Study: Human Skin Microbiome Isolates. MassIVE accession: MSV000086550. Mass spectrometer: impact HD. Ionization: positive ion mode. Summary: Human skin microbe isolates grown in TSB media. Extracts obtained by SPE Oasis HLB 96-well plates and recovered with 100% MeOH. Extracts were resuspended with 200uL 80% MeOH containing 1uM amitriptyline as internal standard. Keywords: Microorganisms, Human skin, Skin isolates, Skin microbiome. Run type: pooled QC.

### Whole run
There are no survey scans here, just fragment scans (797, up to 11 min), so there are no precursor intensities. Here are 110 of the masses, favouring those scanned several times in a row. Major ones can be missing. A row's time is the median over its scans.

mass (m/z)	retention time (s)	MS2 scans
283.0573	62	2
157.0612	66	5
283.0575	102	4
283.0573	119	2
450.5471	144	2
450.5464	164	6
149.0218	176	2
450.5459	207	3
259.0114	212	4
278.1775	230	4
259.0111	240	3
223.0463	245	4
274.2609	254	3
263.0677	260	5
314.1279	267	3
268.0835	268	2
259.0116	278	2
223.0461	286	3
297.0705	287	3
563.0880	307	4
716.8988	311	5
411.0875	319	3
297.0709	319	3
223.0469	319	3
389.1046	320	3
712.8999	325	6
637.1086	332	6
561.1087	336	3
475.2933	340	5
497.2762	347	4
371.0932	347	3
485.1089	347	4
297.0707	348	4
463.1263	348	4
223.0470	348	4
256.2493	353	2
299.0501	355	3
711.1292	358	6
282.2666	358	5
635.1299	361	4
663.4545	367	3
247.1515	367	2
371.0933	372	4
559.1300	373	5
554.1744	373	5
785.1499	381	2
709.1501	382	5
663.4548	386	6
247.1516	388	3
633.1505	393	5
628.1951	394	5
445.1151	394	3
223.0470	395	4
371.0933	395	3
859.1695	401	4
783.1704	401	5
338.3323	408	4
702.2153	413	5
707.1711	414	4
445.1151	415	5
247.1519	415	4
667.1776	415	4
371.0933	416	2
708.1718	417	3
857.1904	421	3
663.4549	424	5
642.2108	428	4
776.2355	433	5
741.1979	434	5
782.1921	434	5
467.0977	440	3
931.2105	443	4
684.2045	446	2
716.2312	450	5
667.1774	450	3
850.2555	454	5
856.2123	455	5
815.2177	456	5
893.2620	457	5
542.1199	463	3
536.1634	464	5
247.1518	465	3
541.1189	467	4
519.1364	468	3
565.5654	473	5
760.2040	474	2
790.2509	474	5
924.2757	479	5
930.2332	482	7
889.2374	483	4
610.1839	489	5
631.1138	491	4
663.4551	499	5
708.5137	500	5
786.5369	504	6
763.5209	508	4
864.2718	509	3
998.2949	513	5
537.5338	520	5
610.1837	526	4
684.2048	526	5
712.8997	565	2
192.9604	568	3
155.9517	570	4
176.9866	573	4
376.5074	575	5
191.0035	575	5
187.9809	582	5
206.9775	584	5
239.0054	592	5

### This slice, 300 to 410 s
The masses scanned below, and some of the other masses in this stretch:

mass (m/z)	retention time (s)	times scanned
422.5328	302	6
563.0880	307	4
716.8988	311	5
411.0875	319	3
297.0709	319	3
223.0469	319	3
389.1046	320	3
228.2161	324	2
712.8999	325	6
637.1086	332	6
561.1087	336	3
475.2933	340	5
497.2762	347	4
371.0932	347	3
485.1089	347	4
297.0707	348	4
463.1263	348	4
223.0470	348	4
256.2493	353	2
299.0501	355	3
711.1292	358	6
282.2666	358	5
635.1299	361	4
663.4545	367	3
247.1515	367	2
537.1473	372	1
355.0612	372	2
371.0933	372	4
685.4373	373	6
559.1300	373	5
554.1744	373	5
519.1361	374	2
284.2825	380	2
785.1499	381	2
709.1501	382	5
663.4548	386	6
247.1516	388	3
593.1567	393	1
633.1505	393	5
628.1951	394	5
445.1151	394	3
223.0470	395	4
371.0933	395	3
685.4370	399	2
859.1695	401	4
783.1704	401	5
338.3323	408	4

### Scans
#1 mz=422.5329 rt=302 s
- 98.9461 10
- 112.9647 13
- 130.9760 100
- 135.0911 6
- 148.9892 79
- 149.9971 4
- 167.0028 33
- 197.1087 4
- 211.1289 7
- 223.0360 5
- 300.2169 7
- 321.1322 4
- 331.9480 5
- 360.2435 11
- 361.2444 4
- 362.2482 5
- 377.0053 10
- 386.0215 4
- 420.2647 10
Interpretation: Reads as inorganic or metal-containing ion. Confidence 0.80.

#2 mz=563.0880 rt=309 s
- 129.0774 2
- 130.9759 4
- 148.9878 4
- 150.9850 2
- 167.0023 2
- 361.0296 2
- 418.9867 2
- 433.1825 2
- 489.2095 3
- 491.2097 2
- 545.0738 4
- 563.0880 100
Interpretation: Reads as inorganic or metal-containing ion. A better scan would help confirm this. Confidence 0.78.

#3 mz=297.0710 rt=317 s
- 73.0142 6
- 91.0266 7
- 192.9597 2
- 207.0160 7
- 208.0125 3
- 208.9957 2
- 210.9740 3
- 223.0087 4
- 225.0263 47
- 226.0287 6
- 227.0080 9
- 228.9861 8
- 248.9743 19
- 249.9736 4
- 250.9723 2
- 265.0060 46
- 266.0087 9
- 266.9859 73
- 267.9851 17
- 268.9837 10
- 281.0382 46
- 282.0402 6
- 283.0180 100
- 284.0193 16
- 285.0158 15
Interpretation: Reads as metal adduct ion. Confidence 0.70.

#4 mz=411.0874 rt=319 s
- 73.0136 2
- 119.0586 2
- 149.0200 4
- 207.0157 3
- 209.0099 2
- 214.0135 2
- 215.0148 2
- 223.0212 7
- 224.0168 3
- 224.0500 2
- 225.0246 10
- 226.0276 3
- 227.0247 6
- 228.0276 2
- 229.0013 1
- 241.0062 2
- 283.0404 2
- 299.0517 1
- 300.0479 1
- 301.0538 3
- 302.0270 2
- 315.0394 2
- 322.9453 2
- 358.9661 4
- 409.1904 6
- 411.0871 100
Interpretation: Reads as inorganic or metal-containing ion. A better scan would help confirm this. Confidence 0.78.

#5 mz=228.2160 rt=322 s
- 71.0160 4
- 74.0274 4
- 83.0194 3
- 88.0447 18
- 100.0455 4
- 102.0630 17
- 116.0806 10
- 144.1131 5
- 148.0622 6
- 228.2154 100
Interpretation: Not annotated.

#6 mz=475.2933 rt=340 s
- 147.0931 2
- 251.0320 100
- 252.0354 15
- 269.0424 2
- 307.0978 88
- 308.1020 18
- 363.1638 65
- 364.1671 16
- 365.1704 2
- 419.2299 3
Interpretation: Ion formula probably C26H35N8O+. Another ion of the same compound would help confirm this. Some main peaks are unassigned, so the spectrum may be mixed.

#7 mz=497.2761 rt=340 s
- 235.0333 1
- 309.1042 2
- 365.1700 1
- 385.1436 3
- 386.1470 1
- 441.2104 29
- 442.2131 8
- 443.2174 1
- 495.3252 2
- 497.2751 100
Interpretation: Ion formula probably C26H34N8NaO+. A better scan would help confirm this.

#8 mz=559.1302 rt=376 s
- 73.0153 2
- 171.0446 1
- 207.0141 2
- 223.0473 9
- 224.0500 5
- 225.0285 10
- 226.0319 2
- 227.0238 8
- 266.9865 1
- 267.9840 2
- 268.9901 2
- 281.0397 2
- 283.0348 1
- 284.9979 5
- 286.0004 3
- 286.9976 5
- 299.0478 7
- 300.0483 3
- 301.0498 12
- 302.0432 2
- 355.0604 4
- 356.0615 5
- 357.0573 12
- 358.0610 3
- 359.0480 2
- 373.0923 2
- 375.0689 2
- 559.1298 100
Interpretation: Ion formula probably C26H25ClN6NaO3S+. A better scan would help confirm this. Confidence 0.69.
Candidates for C26H25ClN6O3S [M+Na]+, with the chance of each: N#CCCN(C1CCCC1)S(=O)(=O)c1ccc(Nc2ncc3c(n2)-c2ccc(Cl)cc2NC(=O)C3)cc1, p=0.08; [C-]#[N+]CCN(C1CCCC1)S(=O)(=O)c1ccc(Nc2ncc3c(n2)-c2ccc(Cl)cc2NC(=O)C3)cc1, p=0.03; not listed, p=0.89
Annotated peaks: 559.1298 C26H25ClN6NaO3S+ precursor; 356.0615 C18H15ClN3OS+; 267.9840 C12H6ClN2NaS+•

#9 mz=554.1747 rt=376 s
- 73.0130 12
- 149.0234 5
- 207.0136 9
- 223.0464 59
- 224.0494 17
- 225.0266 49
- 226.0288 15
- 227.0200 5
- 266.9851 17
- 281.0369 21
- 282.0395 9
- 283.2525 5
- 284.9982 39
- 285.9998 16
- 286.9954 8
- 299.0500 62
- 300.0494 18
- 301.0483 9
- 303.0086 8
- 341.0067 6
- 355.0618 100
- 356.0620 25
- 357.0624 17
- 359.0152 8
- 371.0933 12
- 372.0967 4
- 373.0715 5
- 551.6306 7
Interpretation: Ion formula probably C26H29ClN7O3S+. Another ion of the same compound would help confirm this. Confidence 0.56.
Annotated peaks: 357.0624 C16H12ClN5O3+•; 356.0620 C18H15ClN3OS+; 301.0483 C14H10ClN4O2+

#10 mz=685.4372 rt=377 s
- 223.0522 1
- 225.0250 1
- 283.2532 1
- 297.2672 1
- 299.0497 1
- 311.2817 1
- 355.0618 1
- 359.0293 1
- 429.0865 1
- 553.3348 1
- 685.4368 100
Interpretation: Ion formula probably C42H63NaO4P+. Another ion of the same compound would help confirm this.

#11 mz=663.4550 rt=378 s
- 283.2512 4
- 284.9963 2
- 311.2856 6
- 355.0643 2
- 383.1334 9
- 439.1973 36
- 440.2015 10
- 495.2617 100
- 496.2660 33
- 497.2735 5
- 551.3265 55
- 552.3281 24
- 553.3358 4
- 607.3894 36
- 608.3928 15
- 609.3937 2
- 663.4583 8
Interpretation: Composition C42H64O4P+; not identified further. A better scan would help confirm this.

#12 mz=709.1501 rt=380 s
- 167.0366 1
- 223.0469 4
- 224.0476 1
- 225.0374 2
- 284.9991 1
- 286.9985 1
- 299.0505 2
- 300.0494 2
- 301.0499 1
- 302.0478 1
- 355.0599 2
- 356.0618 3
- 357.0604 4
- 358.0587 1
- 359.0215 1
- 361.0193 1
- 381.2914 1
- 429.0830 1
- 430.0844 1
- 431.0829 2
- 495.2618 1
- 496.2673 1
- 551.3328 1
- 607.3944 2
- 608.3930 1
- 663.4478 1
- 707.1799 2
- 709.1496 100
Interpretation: Formula candidates: C31H30N2NaO16+ 0.65. Top candidate: [M+Na]+ of C31H30N2O16. Under C31H30N2NaO16+: fragment formulas: 431.0829 C17H19O13+, 429.0830 C21H17O10+, 361.0193 C16H9O10+, 358.0587 C8H17NNaO13+, 357.0604 C18H13O8+, 356.0618 C14H14NO10+, 302.0478 C9H13NNaO9+, 300.0494 C15H10NO6+, 299.0505 C11H11N2O8+, 284.9991 C9H5N2O9+, 225.0374 C8H10NaO6+, 223.0469 C11H8N2NaO2+.

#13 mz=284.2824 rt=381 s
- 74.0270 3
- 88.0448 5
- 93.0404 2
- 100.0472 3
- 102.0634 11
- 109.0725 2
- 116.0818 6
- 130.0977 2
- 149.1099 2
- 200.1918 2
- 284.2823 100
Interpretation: Not annotated.

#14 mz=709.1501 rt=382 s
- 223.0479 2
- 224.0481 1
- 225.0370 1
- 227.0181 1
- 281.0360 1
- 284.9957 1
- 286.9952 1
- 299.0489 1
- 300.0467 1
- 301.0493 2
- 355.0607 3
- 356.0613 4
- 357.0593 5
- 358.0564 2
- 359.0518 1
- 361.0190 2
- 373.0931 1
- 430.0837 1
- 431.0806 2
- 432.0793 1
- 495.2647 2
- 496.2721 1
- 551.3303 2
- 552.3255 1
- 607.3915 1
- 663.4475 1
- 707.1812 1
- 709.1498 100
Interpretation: Formula candidates: C31H30N2NaO16+ 0.74. Top candidate: [M+Na]+ of C31H30N2O16. Under C31H30N2NaO16+: fragment formulas: 361.0190 C16H9O10+, 358.0564 C17H12NO8+, 356.0613 C14H14NO10+, 284.9957 C7H6N2NaO9+, 227.0181 C9H7O7+, 225.0370 C8H10NaO6+, 223.0479 C11H8N2NaO2+.

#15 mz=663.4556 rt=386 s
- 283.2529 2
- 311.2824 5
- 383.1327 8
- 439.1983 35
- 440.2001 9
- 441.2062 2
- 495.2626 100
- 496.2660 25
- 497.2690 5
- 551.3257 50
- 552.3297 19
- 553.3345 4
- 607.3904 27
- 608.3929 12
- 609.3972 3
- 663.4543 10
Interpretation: Composition C42H64O4P+; not identified further. A better scan would help confirm this.

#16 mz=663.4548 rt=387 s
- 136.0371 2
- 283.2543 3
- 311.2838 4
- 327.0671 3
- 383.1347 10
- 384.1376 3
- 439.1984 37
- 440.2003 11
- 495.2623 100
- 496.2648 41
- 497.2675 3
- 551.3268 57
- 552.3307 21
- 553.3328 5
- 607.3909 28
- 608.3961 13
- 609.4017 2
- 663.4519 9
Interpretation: Composition C42H64O4P+; not identified further. A better scan would help confirm this.

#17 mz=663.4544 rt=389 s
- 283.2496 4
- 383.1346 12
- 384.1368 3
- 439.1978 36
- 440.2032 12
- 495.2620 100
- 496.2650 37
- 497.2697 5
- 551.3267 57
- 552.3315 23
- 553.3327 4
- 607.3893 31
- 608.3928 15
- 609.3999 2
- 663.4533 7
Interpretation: Composition C42H64O4P+; not identified further. A better scan would help confirm this.

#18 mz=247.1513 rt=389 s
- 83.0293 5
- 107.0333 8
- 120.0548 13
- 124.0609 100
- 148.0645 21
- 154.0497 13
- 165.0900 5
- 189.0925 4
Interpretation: Unassigned.

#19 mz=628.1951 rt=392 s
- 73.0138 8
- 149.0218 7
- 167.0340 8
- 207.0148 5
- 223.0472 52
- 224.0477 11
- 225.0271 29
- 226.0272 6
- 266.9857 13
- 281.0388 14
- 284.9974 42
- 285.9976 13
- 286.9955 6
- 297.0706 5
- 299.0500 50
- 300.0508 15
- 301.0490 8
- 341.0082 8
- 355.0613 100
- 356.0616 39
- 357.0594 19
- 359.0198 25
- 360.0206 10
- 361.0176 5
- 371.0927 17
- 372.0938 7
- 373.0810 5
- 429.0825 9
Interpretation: Formula candidates: C31H35NO11P+ 0.14.

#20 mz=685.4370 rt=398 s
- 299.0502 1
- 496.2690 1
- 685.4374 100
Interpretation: Ion formula probably C42H63NaO4P+. Another ion of the same compound would help confirm this.

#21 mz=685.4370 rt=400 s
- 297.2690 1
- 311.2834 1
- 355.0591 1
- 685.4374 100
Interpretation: Ion formula probably C42H63NaO4P+. A better scan would help confirm this. Confidence 0.76.

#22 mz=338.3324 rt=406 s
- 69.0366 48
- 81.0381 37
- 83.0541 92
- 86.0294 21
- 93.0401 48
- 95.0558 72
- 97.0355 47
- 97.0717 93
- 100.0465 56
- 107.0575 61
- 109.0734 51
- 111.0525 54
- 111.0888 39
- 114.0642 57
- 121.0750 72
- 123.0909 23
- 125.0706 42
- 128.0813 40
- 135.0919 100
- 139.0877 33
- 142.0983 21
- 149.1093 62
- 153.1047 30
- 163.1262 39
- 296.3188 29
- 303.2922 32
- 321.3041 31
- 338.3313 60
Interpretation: Precursor loses NH3 to 321.3041.

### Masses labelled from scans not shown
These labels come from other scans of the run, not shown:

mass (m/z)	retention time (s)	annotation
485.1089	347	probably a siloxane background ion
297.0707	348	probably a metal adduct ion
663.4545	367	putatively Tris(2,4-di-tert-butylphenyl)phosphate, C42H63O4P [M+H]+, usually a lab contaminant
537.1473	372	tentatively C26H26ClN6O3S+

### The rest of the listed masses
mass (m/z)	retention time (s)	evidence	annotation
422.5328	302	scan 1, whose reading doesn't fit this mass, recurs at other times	no label (perhaps background, or a peak's tail)
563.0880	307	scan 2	probably an inorganic or metal-containing ion
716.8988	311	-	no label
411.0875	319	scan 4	probably an inorganic or metal-containing ion
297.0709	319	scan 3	probably a metal adduct ion
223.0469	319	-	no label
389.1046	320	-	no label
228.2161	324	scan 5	no label
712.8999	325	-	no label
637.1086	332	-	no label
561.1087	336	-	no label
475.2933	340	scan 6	tentatively C26H35N8O+ (the spectrum may be mixed)
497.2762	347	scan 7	tentatively C26H34N8NaO+
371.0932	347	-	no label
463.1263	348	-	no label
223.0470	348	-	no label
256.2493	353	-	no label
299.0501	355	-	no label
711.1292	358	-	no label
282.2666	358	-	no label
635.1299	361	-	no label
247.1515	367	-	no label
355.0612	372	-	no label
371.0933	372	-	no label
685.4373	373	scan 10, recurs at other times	tentatively C42H63NaO4P+ (perhaps background, or a peak's tail)
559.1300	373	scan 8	tentatively C26H25ClN6NaO3S+
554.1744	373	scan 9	tentatively C26H29ClN7O3S+
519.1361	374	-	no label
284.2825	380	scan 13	no label
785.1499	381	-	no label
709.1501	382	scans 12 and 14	no label
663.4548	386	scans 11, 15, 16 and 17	probably C42H64O4P+
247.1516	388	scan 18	no label
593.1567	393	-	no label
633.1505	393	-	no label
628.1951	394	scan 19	no label
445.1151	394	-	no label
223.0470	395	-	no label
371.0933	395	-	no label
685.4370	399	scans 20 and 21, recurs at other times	tentatively C42H63NaO4P+ (perhaps background, or a peak's tail)
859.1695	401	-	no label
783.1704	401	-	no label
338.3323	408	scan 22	no label